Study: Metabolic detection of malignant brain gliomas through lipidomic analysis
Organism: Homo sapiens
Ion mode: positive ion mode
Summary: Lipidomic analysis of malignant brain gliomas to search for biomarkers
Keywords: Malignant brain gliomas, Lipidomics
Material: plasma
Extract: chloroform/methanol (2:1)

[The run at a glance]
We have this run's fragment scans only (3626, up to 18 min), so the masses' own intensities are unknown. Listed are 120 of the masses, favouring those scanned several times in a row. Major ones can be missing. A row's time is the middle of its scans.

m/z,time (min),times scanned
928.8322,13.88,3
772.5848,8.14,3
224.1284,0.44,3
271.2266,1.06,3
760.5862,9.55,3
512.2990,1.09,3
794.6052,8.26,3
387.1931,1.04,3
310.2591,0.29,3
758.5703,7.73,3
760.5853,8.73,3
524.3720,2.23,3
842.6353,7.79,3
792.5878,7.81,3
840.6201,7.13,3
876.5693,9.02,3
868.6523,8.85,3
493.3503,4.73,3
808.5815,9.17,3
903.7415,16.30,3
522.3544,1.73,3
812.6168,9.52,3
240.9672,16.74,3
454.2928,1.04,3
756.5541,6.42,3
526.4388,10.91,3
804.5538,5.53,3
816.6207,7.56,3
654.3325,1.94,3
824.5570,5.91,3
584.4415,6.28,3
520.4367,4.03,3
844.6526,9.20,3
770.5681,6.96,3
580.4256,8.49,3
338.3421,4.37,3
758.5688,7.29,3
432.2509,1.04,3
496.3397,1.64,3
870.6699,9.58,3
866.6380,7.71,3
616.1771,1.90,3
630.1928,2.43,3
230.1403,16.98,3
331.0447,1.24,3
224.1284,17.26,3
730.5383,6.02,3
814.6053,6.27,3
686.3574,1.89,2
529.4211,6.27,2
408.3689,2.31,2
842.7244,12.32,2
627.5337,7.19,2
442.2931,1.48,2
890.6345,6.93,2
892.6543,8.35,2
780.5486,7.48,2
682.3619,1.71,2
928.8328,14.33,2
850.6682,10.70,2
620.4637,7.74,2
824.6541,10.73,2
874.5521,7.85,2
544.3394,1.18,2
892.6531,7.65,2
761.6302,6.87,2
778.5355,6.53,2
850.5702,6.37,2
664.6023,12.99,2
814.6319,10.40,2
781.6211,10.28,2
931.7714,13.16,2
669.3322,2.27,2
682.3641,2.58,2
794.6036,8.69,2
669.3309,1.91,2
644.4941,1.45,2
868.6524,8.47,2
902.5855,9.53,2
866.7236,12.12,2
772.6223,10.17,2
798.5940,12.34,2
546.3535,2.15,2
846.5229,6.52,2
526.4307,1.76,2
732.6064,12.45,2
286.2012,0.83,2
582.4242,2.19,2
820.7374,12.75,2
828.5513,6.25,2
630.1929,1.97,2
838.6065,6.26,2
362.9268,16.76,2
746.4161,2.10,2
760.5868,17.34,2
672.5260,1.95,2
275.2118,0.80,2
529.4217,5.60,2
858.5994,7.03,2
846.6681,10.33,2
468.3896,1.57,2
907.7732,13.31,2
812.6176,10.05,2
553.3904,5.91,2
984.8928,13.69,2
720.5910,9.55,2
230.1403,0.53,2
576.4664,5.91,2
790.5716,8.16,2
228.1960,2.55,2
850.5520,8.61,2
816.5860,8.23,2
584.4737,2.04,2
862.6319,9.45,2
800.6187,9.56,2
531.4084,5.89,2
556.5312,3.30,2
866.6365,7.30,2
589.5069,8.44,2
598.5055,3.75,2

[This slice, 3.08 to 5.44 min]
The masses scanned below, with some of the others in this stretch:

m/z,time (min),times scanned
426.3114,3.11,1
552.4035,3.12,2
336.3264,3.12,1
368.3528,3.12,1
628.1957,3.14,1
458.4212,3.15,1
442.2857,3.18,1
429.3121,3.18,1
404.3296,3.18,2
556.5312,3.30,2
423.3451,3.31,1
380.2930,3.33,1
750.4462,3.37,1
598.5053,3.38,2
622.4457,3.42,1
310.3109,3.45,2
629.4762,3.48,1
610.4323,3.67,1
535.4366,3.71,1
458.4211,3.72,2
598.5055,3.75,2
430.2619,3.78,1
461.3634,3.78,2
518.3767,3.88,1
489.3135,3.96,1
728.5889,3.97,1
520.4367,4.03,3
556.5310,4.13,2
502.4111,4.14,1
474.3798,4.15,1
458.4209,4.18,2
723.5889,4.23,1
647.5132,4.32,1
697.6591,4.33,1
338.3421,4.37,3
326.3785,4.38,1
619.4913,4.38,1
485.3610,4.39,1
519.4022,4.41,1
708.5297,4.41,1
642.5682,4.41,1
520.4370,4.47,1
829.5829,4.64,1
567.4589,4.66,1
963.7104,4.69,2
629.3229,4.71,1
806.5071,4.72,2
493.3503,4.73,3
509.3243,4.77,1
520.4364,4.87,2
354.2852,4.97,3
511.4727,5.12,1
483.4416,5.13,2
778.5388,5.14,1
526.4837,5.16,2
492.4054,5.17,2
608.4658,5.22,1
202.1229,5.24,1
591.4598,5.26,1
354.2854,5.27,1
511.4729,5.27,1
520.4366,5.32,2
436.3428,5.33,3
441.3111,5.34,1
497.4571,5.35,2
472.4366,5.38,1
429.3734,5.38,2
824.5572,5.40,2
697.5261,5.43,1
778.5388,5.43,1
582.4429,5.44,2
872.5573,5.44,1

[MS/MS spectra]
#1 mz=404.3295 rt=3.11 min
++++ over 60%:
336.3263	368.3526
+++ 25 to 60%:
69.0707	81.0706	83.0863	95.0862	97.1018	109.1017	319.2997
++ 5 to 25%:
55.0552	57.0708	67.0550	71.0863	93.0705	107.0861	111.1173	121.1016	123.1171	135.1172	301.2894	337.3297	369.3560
Ion formula probably C23H47ClNO2+.
Fragment ions: 55.0552: C4H7+; 57.0708: C4H9+; 67.0550: C5H7+; 69.0707: C5H9+; 71.0863: C5H11+; 81.0706: C6H9+; 83.0863: C6H11+; 93.0705: C7H9+; 95.0862: C7H11+; 97.1018: C7H13+; 107.0861: C8H11+; 109.1017: C8H13+; 111.1173: C8H15+; 121.1016: C9H13+; 123.1171: C9H15+; 135.1172: C10H15+; 336.3263: C22H42NO+; 368.3526: C23H46NO2+

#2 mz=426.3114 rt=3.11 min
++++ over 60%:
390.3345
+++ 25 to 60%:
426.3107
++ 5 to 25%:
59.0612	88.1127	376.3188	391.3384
Low-mass fragments fit 88.1127 C5H14N+, 59.0612 C2H7N2+. Formula: undetermined. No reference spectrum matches.

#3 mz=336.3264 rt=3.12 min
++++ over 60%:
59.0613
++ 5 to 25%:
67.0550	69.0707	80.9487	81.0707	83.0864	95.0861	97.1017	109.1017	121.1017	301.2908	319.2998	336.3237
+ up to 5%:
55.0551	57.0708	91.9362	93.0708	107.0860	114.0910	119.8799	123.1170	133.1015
The ion is C22H42NO+. This scan alone may not settle the call.

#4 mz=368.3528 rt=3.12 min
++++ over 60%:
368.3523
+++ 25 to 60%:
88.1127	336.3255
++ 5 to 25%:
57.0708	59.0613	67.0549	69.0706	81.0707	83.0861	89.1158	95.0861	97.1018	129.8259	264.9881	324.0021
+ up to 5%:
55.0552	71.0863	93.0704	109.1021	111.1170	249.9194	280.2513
Likely formula C23H45NO2 ([M+H]+, ion C23H46NO2+).
Fragment ions: 55.0552: C4H7+; 57.0708: C4H9+; 67.0549: C5H7+; 69.0706: C5H9+; 71.0863: C5H11+; 81.0707: C6H9+; 83.0861: C6H11+; 88.1127: C5H14N+; 93.0704: C7H9+; 95.0861: C7H11+; 97.1018: C7H13+; 109.1021: C8H13+; 111.1170: C8H15+; 368.3523: C23H46NO2+ (precursor)

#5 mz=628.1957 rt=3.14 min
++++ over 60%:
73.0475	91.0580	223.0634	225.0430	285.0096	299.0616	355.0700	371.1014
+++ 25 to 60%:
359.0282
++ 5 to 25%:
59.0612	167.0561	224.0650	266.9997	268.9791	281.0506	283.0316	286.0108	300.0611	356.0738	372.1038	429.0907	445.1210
Reads as siloxane background ion.

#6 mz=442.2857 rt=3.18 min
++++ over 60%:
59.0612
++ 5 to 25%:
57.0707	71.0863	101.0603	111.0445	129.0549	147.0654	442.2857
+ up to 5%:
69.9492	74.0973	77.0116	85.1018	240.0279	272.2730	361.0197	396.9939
Low-mass fragments fit 101.0603 C5H9O2+, 71.0863 C5H11+, 59.0612 C2H7N2+, 57.0707 C4H9+. Formula: undetermined. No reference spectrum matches.

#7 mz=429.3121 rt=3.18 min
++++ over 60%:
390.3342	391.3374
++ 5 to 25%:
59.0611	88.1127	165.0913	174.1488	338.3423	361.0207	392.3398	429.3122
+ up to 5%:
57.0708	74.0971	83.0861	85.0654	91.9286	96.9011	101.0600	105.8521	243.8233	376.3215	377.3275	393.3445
Low-mass fragments fit 88.1127 C5H14N+, 59.0611 C2H7N2+. Formula: undetermined. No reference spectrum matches.

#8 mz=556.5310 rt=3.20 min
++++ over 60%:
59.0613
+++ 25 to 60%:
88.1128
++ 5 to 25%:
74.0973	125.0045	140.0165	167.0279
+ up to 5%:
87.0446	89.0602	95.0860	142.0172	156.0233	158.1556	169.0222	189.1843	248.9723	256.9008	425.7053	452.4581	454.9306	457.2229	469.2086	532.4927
Low-mass fragments fit 88.1128 C5H14N+, 74.0973 C4H12N+, 59.0613 C2H7N2+. Formula: undetermined. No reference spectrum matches.

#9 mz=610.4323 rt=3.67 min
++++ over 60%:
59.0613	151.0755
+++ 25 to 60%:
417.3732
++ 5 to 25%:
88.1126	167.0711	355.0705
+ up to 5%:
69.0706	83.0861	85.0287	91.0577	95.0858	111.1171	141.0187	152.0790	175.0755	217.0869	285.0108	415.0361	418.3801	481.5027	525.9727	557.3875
Likely formula C34H56O8 ([M+NH4]+, ion C34H60NO8+). Likely class: Prenol lipids.
Candidates for C34H56O8 [M+NH4]+, with the chance of each: Cc1c(OC2OC(C(=O)O)C(O)C(O)C2O)cc2c(c1C)OC(C)(CCCC(C)CCCC(C)CCCC(C)C)CC2 (in silico) 0.11; none of these 0.89
Fragment ions: 141.0187: C6H5O4+; 151.0755: C9H11O2+; 167.0711: C9H11O3+; 417.3732: C28H49O2+

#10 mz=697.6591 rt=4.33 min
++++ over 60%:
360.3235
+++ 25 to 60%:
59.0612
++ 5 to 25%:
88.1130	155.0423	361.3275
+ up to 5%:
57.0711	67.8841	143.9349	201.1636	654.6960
Ion formula probably C44H86N2NaO2+.
Fragment ions: 57.0711: C4H9+; 59.0612: C2H7N2+; 88.1130: C5H14N+; 360.3235: C22H43NNaO+

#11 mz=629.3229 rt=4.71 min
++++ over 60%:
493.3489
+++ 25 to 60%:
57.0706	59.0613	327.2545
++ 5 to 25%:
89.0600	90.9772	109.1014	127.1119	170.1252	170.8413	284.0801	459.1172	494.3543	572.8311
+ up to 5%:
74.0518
Low-mass fragments fit 109.1014 C8H13+, 89.0600 C4H9O2+, 59.0613 C2H7N2+, 57.0706 C4H9+. Formula: undetermined. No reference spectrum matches.

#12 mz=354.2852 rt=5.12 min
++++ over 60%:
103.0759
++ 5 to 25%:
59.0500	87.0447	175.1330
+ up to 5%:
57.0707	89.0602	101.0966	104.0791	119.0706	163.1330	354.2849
Likely formula C17H36O6 ([M+NH4]+, ion C17H40NO6+). Likely class: Organooxygen compounds.
Candidates for C17H36O6 [M+NH4]+, with the chance of each: CCCCOCCOCCOCOCCOCCOCCCC 0.42; none of these 0.58
Fragment ions: 59.0500: C3H7O+; 87.0447: C4H7O2+; 103.0759: C5H11O2+; 175.1330: C9H19O3+; 354.2849: C17H40NO6+ (precursor)

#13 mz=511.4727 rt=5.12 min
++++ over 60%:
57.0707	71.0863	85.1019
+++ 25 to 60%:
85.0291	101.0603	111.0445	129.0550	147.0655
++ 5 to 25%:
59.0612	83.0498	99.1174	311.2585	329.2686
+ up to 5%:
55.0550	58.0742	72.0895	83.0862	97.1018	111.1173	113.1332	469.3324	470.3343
The ion is C32H63O4+. Likely class: Fatty Acyls.
Fragment ions: 57.0707: C4H9+; 71.0863: C5H11+; 83.0498: C5H7O+; 85.0291: C4H5O2+; 85.1019: C6H13+; 97.1018: C7H13+; 99.1174: C7H15+; 101.0603: C5H9O2+; 111.0445: C6H7O2+; 113.1332: C8H17+; 129.0550: C6H9O3+; 147.0655: C6H11O4+; 311.2585: C19H35O3+; 329.2686: C19H37O4+

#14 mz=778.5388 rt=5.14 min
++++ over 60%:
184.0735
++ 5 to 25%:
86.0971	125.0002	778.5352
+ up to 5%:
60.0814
Level 3: PC 36:6 | C44H76NO8P | [M+H]+.
Fragment ions: 86.0971: C5H12N+; 125.0002: C2H6O4P+; 184.0735: C5H15NO4P+; 778.5352: C44H77NO8P+ (precursor)

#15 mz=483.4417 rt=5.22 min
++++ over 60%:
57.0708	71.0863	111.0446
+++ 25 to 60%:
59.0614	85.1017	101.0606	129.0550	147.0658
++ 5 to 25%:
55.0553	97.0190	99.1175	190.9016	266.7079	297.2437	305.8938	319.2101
Likely formula C30H58O4 ([M+H]+, ion C30H59O4+). Likely class: Fatty Acyls.
Candidates for C30H58O4 [M+H]+, with the chance of each: bis(10-methylundecyl) hexanedioate, CC(C)CCCCCCCCCOC(=O)CCCCC(=O)OCCCCCCCCCC(C)C 0.24; didodecyl hexanedioate, CCCCCCCCCCCCOC(=O)CCCCC(=O)OCCCCCCCCCCCC 0.09; bis(2-ethyldecyl) hexanedioate, CCCCCCCCC(CC)COC(=O)CCCCC(=O)OCC(CC)CCCCCCCC 0.05; bis(2-butyloctyl) hexanedioate, CCCCCCC(CCCC)COC(=O)CCCCC(=O)OCC(CCCC)CCCCCC 0.04; none of these 0.58
Fragment ions: 55.0553: C4H7+; 57.0708: C4H9+; 71.0863: C5H11+; 85.1017: C6H13+; 99.1175: C7H15+; 101.0606: C5H9O2+; 111.0446: C6H7O2+; 129.0550: C6H9O3+; 147.0658: C6H11O4+; 297.2437: C18H33O3+

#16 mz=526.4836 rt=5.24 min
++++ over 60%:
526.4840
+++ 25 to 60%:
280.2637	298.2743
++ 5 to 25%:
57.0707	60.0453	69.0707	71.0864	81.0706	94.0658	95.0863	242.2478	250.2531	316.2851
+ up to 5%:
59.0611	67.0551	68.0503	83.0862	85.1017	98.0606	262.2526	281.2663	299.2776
The ion is C32H64NO4+.
Fragment ions: 57.0707: C4H9+; 60.0453: C2H6NO+; 67.0551: C5H7+; 68.0503: C4H6N+; 69.0707: C5H9+; 71.0864: C5H11+; 81.0706: C6H9+; 83.0862: C6H11+; 85.1017: C6H13+; 94.0658: C6H8N+; 95.0863: C7H11+; 98.0606: C5H8NO+; 242.2478: C15H32NO+; 250.2531: C17H32N+; 280.2637: C18H34NO+; 298.2743: C18H36NO2+; 316.2851: C18H38NO3+; 526.4840: C32H64NO4+ (precursor)

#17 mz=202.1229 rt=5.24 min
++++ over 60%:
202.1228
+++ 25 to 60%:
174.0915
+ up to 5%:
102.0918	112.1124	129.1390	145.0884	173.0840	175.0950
Likely formula C13H15NO ([M+H]+, ion C13H16NO+). Likely class: Quinolines and derivatives.
Candidates for C13H15NO [M+H]+, with the chance of each: 6-ethoxy-2,4-dimethylquinoline, CCOc1ccc2nc(C)cc(C)c2c1 0.42; 6-ethoxy-2,3-dimethylquinoline, CCOc1ccc2nc(C)c(C)cc2c1 0.03; none of these 0.55
Fragment ions: 174.0915: C11H12NO+; 202.1228: C13H16NO+ (precursor)

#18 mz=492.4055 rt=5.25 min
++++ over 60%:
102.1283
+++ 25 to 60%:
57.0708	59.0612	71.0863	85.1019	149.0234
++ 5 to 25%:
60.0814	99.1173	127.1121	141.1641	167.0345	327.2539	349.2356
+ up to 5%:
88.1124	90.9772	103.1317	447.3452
The ion is C30H54NO4+. Likely class: Benzene and substituted derivatives.
Fragment ions: 57.0708: C4H9+; 71.0863: C5H11+; 85.1019: C6H13+; 99.1173: C7H15+; 127.1121: C8H15O+; 141.1641: C10H21+; 149.0234: C8H5O3+; 167.0345: C8H7O4+; 327.2539: C19H35O4+

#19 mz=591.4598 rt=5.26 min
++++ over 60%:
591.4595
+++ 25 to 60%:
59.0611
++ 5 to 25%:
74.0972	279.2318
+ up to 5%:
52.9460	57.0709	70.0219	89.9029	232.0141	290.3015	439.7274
Low-mass fragments fit 74.0972 C4H12N+, 59.0611 C2H7N2+, 57.0709 C4H9+. Formula: undetermined. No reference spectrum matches.

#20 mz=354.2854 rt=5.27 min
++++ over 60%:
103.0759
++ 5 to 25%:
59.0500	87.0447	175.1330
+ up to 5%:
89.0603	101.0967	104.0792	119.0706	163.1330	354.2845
Likely formula C17H36O6 ([M+NH4]+, ion C17H40NO6+). Likely class: Organooxygen compounds.
Candidates for C17H36O6 [M+NH4]+, with the chance of each: CCCCOCCOCCOCOCCOCCOCCCC 0.42; none of these 0.58
Fragment ions: 59.0500: C3H7O+; 87.0447: C4H7O2+; 103.0759: C5H11O2+; 175.1330: C9H19O3+; 354.2845: C17H40NO6+ (precursor)

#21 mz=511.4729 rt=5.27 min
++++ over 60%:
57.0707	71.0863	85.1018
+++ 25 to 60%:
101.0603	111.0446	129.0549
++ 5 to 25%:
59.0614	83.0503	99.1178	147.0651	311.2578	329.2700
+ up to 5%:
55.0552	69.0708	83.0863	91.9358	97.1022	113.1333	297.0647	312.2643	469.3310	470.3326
The ion is C32H63O4+. Likely class: Fatty Acyls.
Fragment ions: 57.0707: C4H9+; 71.0863: C5H11+; 83.0503: C5H7O+; 85.1018: C6H13+; 99.1178: C7H15+; 101.0603: C5H9O2+; 111.0446: C6H7O2+; 129.0549: C6H9O3+; 147.0651: C6H11O4+; 311.2578: C19H35O3+; 329.2700: C19H37O4+

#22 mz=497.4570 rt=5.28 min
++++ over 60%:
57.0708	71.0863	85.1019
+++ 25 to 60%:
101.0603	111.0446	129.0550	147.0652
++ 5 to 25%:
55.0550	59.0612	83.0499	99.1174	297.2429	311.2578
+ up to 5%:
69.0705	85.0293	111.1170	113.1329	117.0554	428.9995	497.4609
The ion is C31H61O4+. Likely class: Fatty Acyls.
Fragment ions: 55.0550: C4H7+; 57.0708: C4H9+; 71.0863: C5H11+; 83.0499: C5H7O+; 85.1019: C6H13+; 99.1174: C7H15+; 101.0603: C5H9O2+; 111.0446: C6H7O2+; 113.1329: C8H17+; 129.0550: C6H9O3+; 147.0652: C6H11O4+; 297.2429: C18H33O3+; 311.2578: C19H35O3+; 497.4609: C31H61O4+ (precursor)

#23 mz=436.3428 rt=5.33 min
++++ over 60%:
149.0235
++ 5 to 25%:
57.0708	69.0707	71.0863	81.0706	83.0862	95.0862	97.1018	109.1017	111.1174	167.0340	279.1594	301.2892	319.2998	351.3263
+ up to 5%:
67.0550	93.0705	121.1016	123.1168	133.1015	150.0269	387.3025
Likely formula C26H42O4 ([M+NH4]+, ion C26H46NO4+). Likely class: Benzene and substituted derivatives.
Candidates for C26H42O4 [M+NH4]+, with the chance of each: bis(3,5,5-trimethylhexyl) benzene-1,4-dicarboxylate, CC(CCOC(=O)c1ccc(C(=O)OCCC(C)CC(C)(C)C)cc1)CC(C)(C)C 0.06; bis(3,5,5-trimethylhexyl) benzene-1,3-dicarboxylate, CC(CCOC(=O)c1cccc(C(=O)OCCC(C)CC(C)(C)C)c1)CC(C)(C)C 0.04; 4-O-decan-2-yl 1-O-octyl benzene-1,4-dicarboxylate, CCCCCCCCOC(=O)c1ccc(C(=O)OC(C)CCCCCCCC)cc1 0.04; none of these 0.86
Fragment ions: 57.0708: C4H9+; 67.0550: C5H7+; 69.0707: C5H9+; 71.0863: C5H11+; 81.0706: C6H9+; 83.0862: C6H11+; 95.0862: C7H11+; 97.1018: C7H13+; 109.1017: C8H13+; 111.1174: C8H15+; 121.1016: C9H13+; 149.0235: C8H5O3+; 167.0340: C8H7O4+; 279.1594: C16H23O4+; 301.2892: C22H37+; 319.2998: C22H39O+; 351.3263: C23H43O2+

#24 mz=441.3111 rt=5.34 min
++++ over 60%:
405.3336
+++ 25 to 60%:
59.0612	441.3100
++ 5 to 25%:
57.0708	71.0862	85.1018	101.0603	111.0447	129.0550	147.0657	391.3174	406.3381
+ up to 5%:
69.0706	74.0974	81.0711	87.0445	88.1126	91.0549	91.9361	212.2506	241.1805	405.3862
Low-mass fragments fit 111.0447 C6H7O2+, 101.0603 C5H9O2+, 85.1018 C6H13+, 71.0862 C5H11+, 59.0612 C2H7N2+, 57.0708 C4H9+. Formula: undetermined. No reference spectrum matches.

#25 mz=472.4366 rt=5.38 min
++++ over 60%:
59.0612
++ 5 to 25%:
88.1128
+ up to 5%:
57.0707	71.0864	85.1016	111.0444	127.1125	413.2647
Ion formula probably C28H58NO4+. Much of the strong signal is not assigned to this ion.

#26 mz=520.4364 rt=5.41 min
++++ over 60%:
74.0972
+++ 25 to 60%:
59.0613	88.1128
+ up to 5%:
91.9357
Low-mass fragments fit 88.1128 C5H14N+, 74.0972 C4H12N+, 59.0613 C2H7N2+. Formula: undetermined. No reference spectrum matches.

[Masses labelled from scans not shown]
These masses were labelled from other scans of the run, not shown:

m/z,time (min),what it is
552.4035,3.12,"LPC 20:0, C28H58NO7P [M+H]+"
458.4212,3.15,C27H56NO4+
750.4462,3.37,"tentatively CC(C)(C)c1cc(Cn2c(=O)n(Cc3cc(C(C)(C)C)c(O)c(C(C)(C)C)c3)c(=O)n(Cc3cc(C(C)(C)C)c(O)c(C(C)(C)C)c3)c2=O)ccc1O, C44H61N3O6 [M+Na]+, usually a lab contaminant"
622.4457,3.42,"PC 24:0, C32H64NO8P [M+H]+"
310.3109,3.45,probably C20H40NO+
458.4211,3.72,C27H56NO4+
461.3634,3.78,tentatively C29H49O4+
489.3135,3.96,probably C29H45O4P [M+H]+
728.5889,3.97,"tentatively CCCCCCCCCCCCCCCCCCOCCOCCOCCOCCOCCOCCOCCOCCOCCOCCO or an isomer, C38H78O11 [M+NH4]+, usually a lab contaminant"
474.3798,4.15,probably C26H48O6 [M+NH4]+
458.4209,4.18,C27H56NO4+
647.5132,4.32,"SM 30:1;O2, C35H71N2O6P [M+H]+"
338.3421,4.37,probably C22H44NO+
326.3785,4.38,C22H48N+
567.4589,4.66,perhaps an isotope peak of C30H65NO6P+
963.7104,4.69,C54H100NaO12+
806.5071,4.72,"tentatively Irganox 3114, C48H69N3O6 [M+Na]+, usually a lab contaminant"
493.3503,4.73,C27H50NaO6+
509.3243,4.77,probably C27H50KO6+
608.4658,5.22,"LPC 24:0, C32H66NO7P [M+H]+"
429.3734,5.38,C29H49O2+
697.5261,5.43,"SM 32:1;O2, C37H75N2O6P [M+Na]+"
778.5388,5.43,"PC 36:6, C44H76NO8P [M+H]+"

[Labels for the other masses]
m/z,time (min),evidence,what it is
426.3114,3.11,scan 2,unassigned
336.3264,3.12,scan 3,probably C22H42NO+
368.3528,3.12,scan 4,probably C23H45NO2 [M+H]+
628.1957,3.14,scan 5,probably a siloxane background ion
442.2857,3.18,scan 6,unassigned
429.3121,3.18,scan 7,unassigned
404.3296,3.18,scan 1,tentatively C23H47ClNO2+
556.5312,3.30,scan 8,unassigned
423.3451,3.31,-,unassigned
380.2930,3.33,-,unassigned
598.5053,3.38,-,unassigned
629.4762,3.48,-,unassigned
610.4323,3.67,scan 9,probably C34H56O8 [M+NH4]+
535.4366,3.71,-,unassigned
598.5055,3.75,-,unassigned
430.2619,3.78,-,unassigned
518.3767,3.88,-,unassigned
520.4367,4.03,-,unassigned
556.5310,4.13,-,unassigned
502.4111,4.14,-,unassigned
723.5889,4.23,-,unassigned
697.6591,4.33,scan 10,tentatively C44H86N2NaO2+
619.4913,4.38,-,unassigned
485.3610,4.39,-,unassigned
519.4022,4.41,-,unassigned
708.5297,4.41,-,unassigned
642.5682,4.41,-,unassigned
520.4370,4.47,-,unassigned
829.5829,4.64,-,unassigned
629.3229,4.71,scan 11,unassigned
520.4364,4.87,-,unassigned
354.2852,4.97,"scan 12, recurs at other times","probably C17H36O6 [M+NH4]+ (perhaps background, or a peak's tail)"
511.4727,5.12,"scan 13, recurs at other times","C32H63O4+ (perhaps background, or a peak's tail)"
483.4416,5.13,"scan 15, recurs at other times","probably C30H58O4 [M+H]+ (perhaps background, or a peak's tail)"
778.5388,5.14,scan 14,"PC 36:6, C44H76NO8P [M+H]+"
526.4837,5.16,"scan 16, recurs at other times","C32H64NO4+ (perhaps background, or a peak's tail)"
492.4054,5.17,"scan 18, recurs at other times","C30H54NO4+ (perhaps background, or a peak's tail)"
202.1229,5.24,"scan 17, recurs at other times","probably C13H15NO [M+H]+ (perhaps background, or a peak's tail)"
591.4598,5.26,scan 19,unassigned
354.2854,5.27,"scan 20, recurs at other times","probably C17H36O6 [M+NH4]+ (perhaps background, or a peak's tail)"
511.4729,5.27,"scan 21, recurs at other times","C32H63O4+ (perhaps background, or a peak's tail)"
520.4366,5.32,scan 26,unassigned
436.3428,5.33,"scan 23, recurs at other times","probably C26H42O4 [M+NH4]+ (perhaps background, or a peak's tail)"
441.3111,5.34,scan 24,unassigned
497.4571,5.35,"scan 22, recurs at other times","C31H61O4+ (perhaps background, or a peak's tail)"
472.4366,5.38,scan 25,tentatively C28H58NO4+ (the spectrum may be mixed)
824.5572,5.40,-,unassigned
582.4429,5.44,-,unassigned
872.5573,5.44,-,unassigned